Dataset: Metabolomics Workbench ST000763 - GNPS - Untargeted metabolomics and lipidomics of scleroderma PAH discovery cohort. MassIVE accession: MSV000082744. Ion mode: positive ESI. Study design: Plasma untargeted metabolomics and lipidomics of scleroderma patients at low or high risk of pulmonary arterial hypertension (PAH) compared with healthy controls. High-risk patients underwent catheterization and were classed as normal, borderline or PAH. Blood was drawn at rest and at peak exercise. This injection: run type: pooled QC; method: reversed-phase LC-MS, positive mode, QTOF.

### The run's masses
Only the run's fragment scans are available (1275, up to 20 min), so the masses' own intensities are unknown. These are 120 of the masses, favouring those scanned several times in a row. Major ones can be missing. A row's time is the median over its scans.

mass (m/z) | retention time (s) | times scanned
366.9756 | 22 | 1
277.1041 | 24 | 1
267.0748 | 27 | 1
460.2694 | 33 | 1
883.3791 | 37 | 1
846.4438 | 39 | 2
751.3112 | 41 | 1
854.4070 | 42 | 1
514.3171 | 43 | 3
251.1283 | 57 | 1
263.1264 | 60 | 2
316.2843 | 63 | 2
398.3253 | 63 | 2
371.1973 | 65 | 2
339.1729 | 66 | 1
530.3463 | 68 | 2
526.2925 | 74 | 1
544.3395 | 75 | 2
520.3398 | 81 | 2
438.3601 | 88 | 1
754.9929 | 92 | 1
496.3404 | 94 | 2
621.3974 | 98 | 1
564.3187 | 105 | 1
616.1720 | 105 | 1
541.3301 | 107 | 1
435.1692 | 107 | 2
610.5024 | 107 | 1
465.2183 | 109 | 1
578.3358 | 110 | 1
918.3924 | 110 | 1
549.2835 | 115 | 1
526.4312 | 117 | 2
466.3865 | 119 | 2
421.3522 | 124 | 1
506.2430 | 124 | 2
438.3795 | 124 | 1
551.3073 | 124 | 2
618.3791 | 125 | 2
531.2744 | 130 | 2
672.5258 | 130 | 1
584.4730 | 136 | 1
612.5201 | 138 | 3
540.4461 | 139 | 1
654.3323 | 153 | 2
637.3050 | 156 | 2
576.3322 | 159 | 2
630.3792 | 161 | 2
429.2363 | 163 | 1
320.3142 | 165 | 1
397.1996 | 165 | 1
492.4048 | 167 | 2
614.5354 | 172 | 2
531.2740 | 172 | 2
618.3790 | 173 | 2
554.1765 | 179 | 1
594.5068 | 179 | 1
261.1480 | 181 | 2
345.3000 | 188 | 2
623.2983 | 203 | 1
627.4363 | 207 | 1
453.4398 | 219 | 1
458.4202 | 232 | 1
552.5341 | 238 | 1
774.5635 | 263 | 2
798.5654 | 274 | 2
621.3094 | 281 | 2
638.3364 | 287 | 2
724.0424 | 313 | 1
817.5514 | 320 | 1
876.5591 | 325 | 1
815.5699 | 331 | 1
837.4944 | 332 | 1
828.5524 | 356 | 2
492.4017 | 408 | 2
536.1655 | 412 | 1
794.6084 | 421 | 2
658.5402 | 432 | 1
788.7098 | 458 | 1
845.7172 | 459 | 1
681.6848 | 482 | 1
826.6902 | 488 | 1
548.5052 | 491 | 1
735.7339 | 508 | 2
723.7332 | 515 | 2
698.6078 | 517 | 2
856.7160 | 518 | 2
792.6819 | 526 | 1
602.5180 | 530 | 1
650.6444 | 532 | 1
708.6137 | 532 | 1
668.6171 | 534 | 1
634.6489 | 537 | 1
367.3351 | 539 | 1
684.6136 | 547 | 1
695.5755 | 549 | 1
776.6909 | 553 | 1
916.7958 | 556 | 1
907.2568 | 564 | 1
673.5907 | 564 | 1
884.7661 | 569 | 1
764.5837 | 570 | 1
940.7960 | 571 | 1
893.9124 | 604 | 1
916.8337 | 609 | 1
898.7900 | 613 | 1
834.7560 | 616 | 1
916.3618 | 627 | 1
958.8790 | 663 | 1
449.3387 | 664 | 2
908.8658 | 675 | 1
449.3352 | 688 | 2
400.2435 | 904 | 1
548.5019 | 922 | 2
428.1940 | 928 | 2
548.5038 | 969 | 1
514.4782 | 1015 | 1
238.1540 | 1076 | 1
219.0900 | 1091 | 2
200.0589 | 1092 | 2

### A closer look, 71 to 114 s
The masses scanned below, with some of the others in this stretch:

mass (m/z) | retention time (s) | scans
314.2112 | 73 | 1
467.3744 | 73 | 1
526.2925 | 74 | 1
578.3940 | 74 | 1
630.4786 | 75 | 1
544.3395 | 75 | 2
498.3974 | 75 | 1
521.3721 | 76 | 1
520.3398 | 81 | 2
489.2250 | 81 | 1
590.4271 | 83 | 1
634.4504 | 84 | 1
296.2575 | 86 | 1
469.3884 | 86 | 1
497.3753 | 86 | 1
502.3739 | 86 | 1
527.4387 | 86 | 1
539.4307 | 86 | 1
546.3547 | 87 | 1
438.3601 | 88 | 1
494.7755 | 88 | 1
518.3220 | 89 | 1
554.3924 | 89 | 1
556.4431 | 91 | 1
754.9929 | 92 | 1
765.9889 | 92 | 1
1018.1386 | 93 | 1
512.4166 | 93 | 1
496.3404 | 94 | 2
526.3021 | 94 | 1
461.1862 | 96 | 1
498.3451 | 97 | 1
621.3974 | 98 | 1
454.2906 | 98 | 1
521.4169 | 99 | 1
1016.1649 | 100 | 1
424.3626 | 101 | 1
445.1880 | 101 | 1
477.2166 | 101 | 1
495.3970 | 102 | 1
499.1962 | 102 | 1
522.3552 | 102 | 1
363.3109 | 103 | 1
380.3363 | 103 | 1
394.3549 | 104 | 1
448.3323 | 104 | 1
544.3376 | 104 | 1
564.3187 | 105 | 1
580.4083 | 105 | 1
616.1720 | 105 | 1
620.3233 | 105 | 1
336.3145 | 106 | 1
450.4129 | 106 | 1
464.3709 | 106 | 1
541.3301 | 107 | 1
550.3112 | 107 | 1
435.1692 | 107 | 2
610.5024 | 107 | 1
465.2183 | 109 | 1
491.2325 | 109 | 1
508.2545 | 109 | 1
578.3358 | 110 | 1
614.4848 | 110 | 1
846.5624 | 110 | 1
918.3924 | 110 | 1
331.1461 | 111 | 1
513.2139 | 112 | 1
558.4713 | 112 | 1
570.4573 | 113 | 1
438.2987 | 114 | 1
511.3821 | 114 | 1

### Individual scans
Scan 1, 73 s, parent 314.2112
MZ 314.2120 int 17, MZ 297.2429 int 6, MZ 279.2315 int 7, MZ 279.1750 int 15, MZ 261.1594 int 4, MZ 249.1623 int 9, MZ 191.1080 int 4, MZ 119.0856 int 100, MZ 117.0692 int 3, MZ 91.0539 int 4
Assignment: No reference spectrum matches. Ranked ion formulas (unconfirmed): C20H28NO2+ 0.81. The first would be C20H27NO2 as [M+H]+. If C20H28NO2+: fragment formulas: 279.1750 C20H23O+, 119.0856 C9H11+. Losses from the precursor: H2O + NH3 to 279.1750.

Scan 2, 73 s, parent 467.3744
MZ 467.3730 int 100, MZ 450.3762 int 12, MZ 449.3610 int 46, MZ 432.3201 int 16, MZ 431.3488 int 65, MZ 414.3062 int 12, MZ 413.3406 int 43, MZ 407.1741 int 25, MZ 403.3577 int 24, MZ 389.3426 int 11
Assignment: Ion formula C28H51O5+; adduct and structure open.

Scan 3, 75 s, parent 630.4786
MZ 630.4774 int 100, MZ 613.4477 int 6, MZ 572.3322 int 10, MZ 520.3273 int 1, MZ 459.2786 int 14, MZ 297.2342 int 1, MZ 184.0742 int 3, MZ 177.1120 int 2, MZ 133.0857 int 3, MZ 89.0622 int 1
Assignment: C31H68NO11+; most likely C31H64O11 as [M+NH4]+. No structure assigned. Likely class: Organooxygen compounds.
Assigned peaks:
  133.0857: C6H13O3+
  177.1120: C8H17O4+
  459.2786: C20H43O11+ (C11H25N lost)
  630.4774: C31H68NO11+ (precursor)
Chance of each structure for C31H64O11 [M+NH4]+:
  CCCCCCCCCCCOCCOCCOCCOCCOCCOCCOCCOCCOCCOCCO 0.48
  CCCCCC(CCCCC)OCCOCCOCCOCCOCCOCCOCCOCCOCCOCCO 0.03
  other 0.49

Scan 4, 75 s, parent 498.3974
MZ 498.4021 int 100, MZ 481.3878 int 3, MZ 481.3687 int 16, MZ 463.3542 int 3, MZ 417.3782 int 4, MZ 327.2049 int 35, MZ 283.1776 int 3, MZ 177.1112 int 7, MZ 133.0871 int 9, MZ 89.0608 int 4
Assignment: Ion formula probably C25H56NO8+. This scan alone may not settle the call.

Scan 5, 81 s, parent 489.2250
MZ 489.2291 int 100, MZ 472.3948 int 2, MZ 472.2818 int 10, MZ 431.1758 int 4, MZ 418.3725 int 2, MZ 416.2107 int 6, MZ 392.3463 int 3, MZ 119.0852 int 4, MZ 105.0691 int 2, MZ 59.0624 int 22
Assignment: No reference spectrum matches. Formula: undetermined. Low-mass fragments fit 119.0852 C9H11+, 105.0691 C8H9+.

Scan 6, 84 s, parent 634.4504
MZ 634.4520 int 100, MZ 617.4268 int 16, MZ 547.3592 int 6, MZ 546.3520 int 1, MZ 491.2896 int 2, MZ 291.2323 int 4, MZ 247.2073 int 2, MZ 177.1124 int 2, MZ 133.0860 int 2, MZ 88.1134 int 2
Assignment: Tentatively Nonoxynol-9, CCCCCCCCCc1ccc(OCCOCCOCCOCCOCCOCCOCCOCCOCCO)cc1 (C33H60O10, [M+NH4]+). Likely class: Phenol ethers.
Assigned peaks:
  133.0860: C6H13O3+
  177.1124: C8H17O4+
  291.2323: C19H31O2+
  617.4268: C33H61O10+ (NH3 lost)
  634.4520: C33H64NO10+ (precursor)
Chance of each structure for C33H60O10 [M+NH4]+:
  Nonoxynol-9, CCCCCCCCCc1ccc(OCCOCCOCCOCCOCCOCCOCCOCCOCCO)cc1 0.64
  CCC(C)CCC(CC)c1ccc(OCCOCCOCCOCCOCCOCCOCCOCCOCCO)cc1 0.07
  CCC(C)CC(C)(CC)c1ccc(OCCOCCOCCOCCOCCOCCOCCOCCOCCO)cc1 0.06
  CCCCCCC(C)(C)c1ccc(OCCOCCOCCOCCOCCOCCOCCOCCOCCO)cc1 0.04
  other 0.19

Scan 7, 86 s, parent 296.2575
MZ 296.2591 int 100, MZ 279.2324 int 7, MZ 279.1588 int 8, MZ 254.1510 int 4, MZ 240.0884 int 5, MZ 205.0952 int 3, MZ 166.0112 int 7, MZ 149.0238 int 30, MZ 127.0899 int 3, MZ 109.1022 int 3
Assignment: Ion formula C18H34NO2+; adduct and structure open. This scan alone may not settle the call.

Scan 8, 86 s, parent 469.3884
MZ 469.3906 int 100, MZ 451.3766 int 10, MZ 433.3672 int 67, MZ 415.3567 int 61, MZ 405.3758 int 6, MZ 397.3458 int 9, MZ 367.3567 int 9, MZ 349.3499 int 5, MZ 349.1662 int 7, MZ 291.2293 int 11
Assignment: C28H53O5+; most likely C28H52O5 as [M+H]+. No structure assigned.
Assigned peaks:
  367.3567: C24H47O2+ (C4H6O3 lost)
  397.3458: C28H45O+
  415.3567: C28H47O2+ (3 H2O lost)
  433.3672: C28H49O3+ (2 H2O lost)
  451.3766: C28H51O4+ (H2O lost)
  469.3906: C28H53O5+ (precursor)

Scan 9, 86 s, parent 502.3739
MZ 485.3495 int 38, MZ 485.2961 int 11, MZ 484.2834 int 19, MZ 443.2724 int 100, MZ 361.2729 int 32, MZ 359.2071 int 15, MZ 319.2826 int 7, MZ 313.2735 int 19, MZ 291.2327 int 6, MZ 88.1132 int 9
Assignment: Ion formula probably C27H52NO7+.

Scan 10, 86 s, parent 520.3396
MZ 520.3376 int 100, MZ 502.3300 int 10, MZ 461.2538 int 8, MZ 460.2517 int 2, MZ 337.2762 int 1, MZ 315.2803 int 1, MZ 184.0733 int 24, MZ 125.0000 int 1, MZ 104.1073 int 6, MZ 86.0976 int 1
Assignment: A weak lead: LPC 18:2, C26H50NO7P, [M+H]+.
Assigned peaks:
  104.1073: C5H14NO+
  125.0000: C2H6O4P+
  184.0733: C5H15NO4P+
  502.3300: C26H49NO6P+ (H2O lost)
  520.3376: C26H51NO7P+ (precursor)

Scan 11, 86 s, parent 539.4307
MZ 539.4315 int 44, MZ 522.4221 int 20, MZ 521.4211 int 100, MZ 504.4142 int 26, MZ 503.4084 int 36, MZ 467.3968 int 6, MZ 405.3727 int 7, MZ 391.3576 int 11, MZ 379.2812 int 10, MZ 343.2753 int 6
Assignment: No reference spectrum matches. Formula: undetermined. Losses from the precursor: H2O to 521.4211, 2 H2O to 503.4084.

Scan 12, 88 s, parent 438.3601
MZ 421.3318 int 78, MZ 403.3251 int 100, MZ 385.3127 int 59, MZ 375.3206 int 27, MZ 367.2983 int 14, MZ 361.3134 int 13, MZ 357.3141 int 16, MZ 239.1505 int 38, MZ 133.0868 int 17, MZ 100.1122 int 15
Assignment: Ion formula C26H48NO4+; adduct and structure open.

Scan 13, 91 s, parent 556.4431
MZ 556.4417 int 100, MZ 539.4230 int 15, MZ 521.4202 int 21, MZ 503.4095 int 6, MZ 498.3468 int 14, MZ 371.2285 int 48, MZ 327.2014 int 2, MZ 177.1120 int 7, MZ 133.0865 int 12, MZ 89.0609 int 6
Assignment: Tentatively Octaethylene glycol monododecyl ether, CCCCCCCCCCCCOCCOCCOCCOCCOCCOCCOCCOCCO or a related isomer (C28H58O9, [M+NH4]+). Likely class: Organooxygen compounds.
Assigned peaks:
  133.0865: C6H13O3+
  177.1120: C8H17O4+
  327.2014: C14H31O8+
  371.2285: C16H35O9+ (C12H27N lost)
  556.4417: C28H62NO9+ (precursor)

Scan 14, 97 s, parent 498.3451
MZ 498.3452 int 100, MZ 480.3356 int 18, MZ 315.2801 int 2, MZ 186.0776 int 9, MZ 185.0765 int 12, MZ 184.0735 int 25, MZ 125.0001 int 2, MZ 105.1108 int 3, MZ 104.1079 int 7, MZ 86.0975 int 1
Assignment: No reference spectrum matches. Formula: undetermined. Losses from the precursor: H2O to 480.3356. Low-mass fragments fit 104.1079 C5H14NO+. Commonly read as 104.1079 (choline), though other structures fit.

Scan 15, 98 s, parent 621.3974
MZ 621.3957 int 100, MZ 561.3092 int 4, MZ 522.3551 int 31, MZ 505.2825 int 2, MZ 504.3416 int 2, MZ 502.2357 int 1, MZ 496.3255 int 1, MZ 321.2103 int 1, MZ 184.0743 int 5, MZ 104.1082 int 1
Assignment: Ion formula probably C30H62KO10+. This ion alone may not settle the call.

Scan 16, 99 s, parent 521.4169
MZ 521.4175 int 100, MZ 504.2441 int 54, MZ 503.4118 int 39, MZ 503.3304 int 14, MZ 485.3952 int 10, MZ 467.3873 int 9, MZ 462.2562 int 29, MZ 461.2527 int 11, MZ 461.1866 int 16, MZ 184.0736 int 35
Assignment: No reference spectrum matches. Formula: undetermined. Losses from the precursor: 2 H2O to 485.3952, 3 H2O to 467.3873.

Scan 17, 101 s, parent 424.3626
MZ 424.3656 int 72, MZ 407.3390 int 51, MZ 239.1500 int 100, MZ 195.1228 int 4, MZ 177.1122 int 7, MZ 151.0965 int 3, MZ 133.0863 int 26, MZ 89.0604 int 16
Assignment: [M+NH4]+ of C22H46O6; probably Laureth-5, CCCCCCCCCCCCOCCOCCOCCOCCOCCO or a near isomer. Likely class: Organooxygen compounds.
Assigned peaks:
  239.1500: C10H23O6+ (C12H27N lost)
  407.3390: C22H47O6+ (NH3 lost)
  424.3656: C22H50NO6+ (precursor)

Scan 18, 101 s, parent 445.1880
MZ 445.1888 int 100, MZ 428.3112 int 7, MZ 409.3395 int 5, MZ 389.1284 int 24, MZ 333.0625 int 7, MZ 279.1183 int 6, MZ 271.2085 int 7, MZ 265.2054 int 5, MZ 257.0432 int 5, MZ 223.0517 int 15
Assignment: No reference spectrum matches. Formula: undetermined.

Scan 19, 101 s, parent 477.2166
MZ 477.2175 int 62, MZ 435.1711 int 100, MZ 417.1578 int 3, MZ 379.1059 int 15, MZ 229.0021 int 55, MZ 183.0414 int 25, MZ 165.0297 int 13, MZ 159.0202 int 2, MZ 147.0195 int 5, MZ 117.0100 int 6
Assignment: Ion formula probably C22H39O7P2+. Likely class: Benzene and substituted derivatives.
Assigned peaks:
  229.0021: C5H11O6P2+
  379.1059: C15H25O7P2+ (C7H14 lost)
  435.1711: C19H33O7P2+ (C3H6 lost)
  477.2175: C22H39O7P2+ (precursor)

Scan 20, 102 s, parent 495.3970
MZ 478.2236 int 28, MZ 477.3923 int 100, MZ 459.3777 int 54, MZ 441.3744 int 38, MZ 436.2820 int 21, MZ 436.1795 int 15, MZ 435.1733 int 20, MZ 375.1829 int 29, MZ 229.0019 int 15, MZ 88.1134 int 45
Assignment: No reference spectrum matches. Formula: undetermined. Losses from the precursor: 2 H2O to 459.3777.

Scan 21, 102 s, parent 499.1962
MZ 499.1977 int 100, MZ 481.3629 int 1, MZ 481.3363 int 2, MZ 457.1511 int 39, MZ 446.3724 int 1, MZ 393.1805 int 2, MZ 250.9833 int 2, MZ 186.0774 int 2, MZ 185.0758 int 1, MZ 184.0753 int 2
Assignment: Ion formula probably C22H38NaO7P2+. This ion alone may not settle the call.
Assigned peaks:
  457.1511: C19H32NaO7P2+ (C3H6 lost)
  499.1977: C22H38NaO7P2+ (precursor)

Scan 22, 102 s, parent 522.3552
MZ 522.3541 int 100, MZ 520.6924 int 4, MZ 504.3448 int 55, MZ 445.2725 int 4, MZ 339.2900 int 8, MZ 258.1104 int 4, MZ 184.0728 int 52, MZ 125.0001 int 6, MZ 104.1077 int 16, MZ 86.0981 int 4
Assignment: [M+H]+ of LPC 18:1, C26H52NO7P (rule-based lipid annotation). The chain is known only by its carbons and double bonds.
Assigned peaks:
  104.1077: C5H14NO+
  125.0001: C2H6O4P+
  184.0728: C5H15NO4P+
  258.1104: C8H21NO6P+
  339.2900: C21H39O3+ (C5H14NO4P lost)
  445.2725: C23H42O6P+
  504.3448: C26H51NO6P+ (H2O lost)
  522.3541: C26H53NO7P+ (precursor)

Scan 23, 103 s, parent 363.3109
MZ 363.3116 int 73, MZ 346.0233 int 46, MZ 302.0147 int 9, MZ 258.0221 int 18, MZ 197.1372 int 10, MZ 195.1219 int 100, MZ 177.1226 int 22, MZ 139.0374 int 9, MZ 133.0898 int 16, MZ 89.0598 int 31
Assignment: Tentatively 3,6,9,12-Tetraoxatetracosan-1-ol, CCCCCCCCCCCCOCCOCCOCCOCCO or a related isomer (C20H42O5, [M+H]+). Likely class: Organooxygen compounds.
Assigned peaks:
  195.1219: C8H19O5+ (C12H24 lost)
  363.3116: C20H43O5+ (precursor)
Chance of each structure for C20H42O5 [M+H]+:
  3,6,9,12-Tetraoxatetracosan-1-ol, CCCCCCCCCCCCOCCOCCOCCOCCO 0.44
  other 0.56

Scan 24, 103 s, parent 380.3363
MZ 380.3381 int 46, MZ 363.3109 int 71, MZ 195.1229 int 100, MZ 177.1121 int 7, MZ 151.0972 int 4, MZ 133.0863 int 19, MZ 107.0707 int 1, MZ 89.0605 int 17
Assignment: Elutes with scan 23, and the two masses fit one molecule, C20H42O5, as [M+H]+ there and [M+NH4]+ here. [M+NH4]+ of C20H42O5; probably 3,6,9,12-Tetraoxatetracosan-1-ol, CCCCCCCCCCCCOCCOCCOCCOCCO or a near isomer. Likely class: Organooxygen compounds.
Assigned peaks:
  195.1229: C8H19O5+ (C12H27N lost)
  363.3109: C20H43O5+ (NH3 lost)
  380.3381: C20H46NO5+ (precursor)

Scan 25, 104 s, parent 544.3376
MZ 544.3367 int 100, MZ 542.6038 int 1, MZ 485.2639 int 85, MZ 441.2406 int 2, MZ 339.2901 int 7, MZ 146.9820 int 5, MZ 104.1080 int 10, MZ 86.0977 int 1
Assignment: Appears at about the same time as scan 22, and the two masses fit one molecule, C26H52NO7P, as [M+H]+ there and [M+Na]+ here. That would make the ion C26H52NNaO7P+.
Assigned peaks:
  104.1080: C5H14NO+
  146.9820: C2H5NaO4P+
  339.2901: C21H39O3+
  485.2639: C23H43NaO7P+ (C3H9N lost)
  544.3367: C26H52NNaO7P+ (precursor)

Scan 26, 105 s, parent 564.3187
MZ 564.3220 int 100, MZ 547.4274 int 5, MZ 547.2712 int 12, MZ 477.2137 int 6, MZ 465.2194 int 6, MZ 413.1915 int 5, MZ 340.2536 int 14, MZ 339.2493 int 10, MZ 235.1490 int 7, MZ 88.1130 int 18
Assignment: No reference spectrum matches. Formula: undetermined. Low-mass fragments fit 88.1130 C5H14N+.

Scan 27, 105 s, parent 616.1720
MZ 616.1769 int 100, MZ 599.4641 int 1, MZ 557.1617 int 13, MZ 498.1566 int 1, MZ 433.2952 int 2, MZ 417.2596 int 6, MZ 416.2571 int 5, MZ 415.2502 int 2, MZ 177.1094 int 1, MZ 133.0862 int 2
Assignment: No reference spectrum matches. Formula: undetermined. Low-mass fragments fit 133.0862 C6H13O3+.

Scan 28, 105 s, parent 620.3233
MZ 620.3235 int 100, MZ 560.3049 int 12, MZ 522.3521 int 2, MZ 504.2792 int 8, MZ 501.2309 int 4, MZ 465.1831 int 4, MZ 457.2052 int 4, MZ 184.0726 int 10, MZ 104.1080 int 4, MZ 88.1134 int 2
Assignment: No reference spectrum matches. Formula: undetermined. Losses from the precursor: C2H4O2 to 560.3049. Low-mass fragments fit 104.1080 C5H14NO+. Commonly read as 104.1080 (choline), though other structures fit.

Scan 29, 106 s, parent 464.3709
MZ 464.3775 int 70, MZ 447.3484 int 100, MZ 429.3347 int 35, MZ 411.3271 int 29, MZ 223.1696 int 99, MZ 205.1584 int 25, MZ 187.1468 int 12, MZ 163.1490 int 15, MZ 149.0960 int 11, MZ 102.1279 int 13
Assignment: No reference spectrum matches. Ranked ion formulas (unconfirmed): C28H50NO4+ 0.30. Losses from the precursor: H2O + NH3 to 429.3347. Low-mass fragments fit 163.1490 C12H19+, 102.1279 C6H16N+.

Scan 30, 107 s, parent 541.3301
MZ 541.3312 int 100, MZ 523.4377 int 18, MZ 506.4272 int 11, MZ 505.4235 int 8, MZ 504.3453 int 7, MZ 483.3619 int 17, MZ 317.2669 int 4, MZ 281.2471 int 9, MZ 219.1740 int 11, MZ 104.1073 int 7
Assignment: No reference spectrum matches. Formula: undetermined. Low-mass fragments fit 104.1073 C5H14NO+. Commonly read as 104.1073 (choline), though other structures fit.

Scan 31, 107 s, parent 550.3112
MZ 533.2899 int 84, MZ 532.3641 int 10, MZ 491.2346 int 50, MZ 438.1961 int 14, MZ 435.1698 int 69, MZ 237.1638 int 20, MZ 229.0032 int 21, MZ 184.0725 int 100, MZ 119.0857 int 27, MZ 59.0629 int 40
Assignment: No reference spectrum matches. Formula: undetermined. Low-mass fragments fit 119.0857 C9H11+.

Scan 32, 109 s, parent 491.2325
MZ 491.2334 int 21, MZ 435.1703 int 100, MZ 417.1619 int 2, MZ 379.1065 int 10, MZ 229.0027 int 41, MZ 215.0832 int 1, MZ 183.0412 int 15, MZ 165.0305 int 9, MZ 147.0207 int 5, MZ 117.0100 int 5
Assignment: Ion formula probably C23H41O7P2+. Likely class: Benzene and substituted derivatives.
Assigned peaks:
  147.0207: C5H8O3P+
  165.0305: C5H10O4P+
  229.0027: C5H11O6P2+
  379.1065: C15H25O7P2+ (C8H16 lost)
  435.1703: C19H33O7P2+ (C4H8 lost)
  491.2334: C23H41O7P2+ (precursor)

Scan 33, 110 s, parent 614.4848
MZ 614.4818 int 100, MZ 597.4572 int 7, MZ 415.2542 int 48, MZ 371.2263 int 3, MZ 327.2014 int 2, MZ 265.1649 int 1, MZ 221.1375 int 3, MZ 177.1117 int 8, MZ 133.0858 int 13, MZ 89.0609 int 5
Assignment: C31H68NO10+; most likely C31H64O10 as [M+NH4]+. No structure assigned.
Assigned peaks:
  133.0858: C6H13O3+
  177.1117: C8H17O4+
  221.1375: C10H21O5+
  371.2263: C16H35O9+
  415.2542: C18H39O10+ (C13H29N lost)
  597.4572: C31H65O10+ (NH3 lost)
  614.4818: C31H68NO10+ (precursor)
Chance of each structure for C31H64O10 [M+NH4]+:
  CCCCCCCCCCCCCOCCOCCOCCOCCOCCOCCOCCOCCOCCO 0.05
  CCCCCCCC(CCCCC)OCCOCCOCCOCCOCCOCCOCCOCCOCCO 0.05
  CCCCCCCCCCCC(C)OCCOCCOCCOCCOCCOCCOCCOCCOCCO (in silico) 0.03
  other 0.87

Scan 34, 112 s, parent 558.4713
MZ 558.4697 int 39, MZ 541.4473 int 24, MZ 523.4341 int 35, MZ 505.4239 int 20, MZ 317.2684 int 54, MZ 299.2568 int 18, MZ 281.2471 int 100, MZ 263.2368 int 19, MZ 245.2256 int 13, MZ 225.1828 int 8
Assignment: Ion formula probably C32H64NO6+.
Assigned peaks:
  245.2256: C18H29+
  263.2368: C18H31O+
  281.2471: C18H33O2+
  299.2568: C18H35O3+
  317.2684: C18H37O4+
  505.4239: C32H57O4+ (2 H2O + NH3 lost)
  523.4341: C32H59O5+ (H2O + NH3 lost)
  541.4473: C32H61O6+ (NH3 lost)
  558.4697: C32H64NO6+ (precursor)

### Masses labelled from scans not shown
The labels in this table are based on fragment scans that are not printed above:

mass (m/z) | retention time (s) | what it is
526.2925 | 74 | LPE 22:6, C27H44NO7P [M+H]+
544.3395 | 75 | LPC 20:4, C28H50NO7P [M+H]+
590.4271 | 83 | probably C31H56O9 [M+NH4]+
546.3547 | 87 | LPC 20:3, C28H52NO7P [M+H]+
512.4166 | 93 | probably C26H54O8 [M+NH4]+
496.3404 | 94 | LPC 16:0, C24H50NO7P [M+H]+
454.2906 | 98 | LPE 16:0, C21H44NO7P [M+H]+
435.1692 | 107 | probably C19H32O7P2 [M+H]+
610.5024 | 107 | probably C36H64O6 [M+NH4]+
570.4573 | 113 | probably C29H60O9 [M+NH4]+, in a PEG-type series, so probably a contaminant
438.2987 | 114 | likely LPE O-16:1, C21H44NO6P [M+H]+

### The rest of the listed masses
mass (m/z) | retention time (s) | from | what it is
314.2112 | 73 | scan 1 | unassigned
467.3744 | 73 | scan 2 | probably C28H51O5+
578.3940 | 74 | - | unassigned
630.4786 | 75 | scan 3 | probably C31H64O11 [M+NH4]+
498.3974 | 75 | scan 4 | tentatively C25H56NO8+
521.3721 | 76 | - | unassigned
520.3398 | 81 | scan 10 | tentatively LPC 18:2, C26H50NO7P [M+H]+
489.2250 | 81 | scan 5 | unassigned
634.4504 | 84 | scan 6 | tentatively Nonoxynol-9, C33H60O10 [M+NH4]+, usually a lab contaminant
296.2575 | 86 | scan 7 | probably C18H34NO2+
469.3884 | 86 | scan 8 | probably C28H52O5 [M+H]+
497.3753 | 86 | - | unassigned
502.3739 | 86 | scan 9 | tentatively C27H52NO7+
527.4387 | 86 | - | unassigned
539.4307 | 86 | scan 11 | unassigned
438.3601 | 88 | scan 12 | probably C26H48NO4+
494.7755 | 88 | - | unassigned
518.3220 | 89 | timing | probably [M+Na]+ of the molecule that gives 496.3404 (LPC 16:0)
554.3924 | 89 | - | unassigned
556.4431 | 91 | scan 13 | tentatively Octaethylene glycol monododecyl ether or an isomer, C28H58O9 [M+NH4]+, usually a lab contaminant
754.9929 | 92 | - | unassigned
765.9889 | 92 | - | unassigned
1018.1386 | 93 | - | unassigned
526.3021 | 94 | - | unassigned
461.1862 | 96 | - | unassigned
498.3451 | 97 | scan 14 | unassigned
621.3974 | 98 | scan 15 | tentatively C30H62KO10+
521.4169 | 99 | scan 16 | unassigned
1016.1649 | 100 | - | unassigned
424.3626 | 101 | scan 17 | likely Laureth-5 or an isomer, C22H46O6 [M+NH4]+, usually a lab contaminant
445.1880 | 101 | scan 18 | unassigned
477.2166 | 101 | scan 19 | tentatively C22H39O7P2+
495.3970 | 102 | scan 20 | unassigned
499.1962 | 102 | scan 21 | tentatively C22H38NaO7P2+
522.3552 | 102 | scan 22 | LPC 18:1, C26H52NO7P [M+H]+
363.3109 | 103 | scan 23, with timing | probably [M+H]+ of the molecule that gives 380.3363 (likely 3,6,9,12-Tetraoxatetracosan-1-ol or an isomer), usually a lab contaminant
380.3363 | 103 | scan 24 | likely 3,6,9,12-Tetraoxatetracosan-1-ol or an isomer, C20H42O5 [M+NH4]+, usually a lab contaminant
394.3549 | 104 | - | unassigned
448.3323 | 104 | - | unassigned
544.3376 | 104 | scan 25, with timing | probably [M+Na]+ of the molecule that gives 522.3552 (LPC 18:1)
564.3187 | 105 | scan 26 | unassigned
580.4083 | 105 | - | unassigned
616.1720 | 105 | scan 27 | unassigned
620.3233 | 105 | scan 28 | unassigned
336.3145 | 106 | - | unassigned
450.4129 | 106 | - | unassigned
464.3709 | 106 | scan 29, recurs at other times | unassigned (perhaps background, or a peak's tail)
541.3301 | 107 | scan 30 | unassigned
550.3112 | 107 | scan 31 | unassigned
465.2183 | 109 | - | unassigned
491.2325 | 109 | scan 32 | tentatively C23H41O7P2+
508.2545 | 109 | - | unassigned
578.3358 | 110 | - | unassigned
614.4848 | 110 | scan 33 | probably C31H64O10 [M+NH4]+, in a PEG-type series, so probably a contaminant
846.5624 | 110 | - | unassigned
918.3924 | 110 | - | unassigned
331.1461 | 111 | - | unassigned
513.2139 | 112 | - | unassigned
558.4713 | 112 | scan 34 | tentatively C32H64NO6+
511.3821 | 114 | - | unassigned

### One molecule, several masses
- At 94 s, 2 masses probably come from one molecule, LPC 16:0 (C24H50NO7P): 496.3404 [M+H]+ and 518.3220 [M+Na]+.
- At 102 s, 2 masses probably come from one molecule, LPC 18:1 (C26H52NO7P): 522.3552 [M+H]+ and 544.3376 [M+Na]+.
- At 103 s, 2 masses probably come from one molecule, likely 3,6,9,12-Tetraoxatetracosan-1-ol or an isomer (C20H42O5), usually a lab contaminant: 380.3363 [M+NH4]+ and 363.3109 [M+H]+.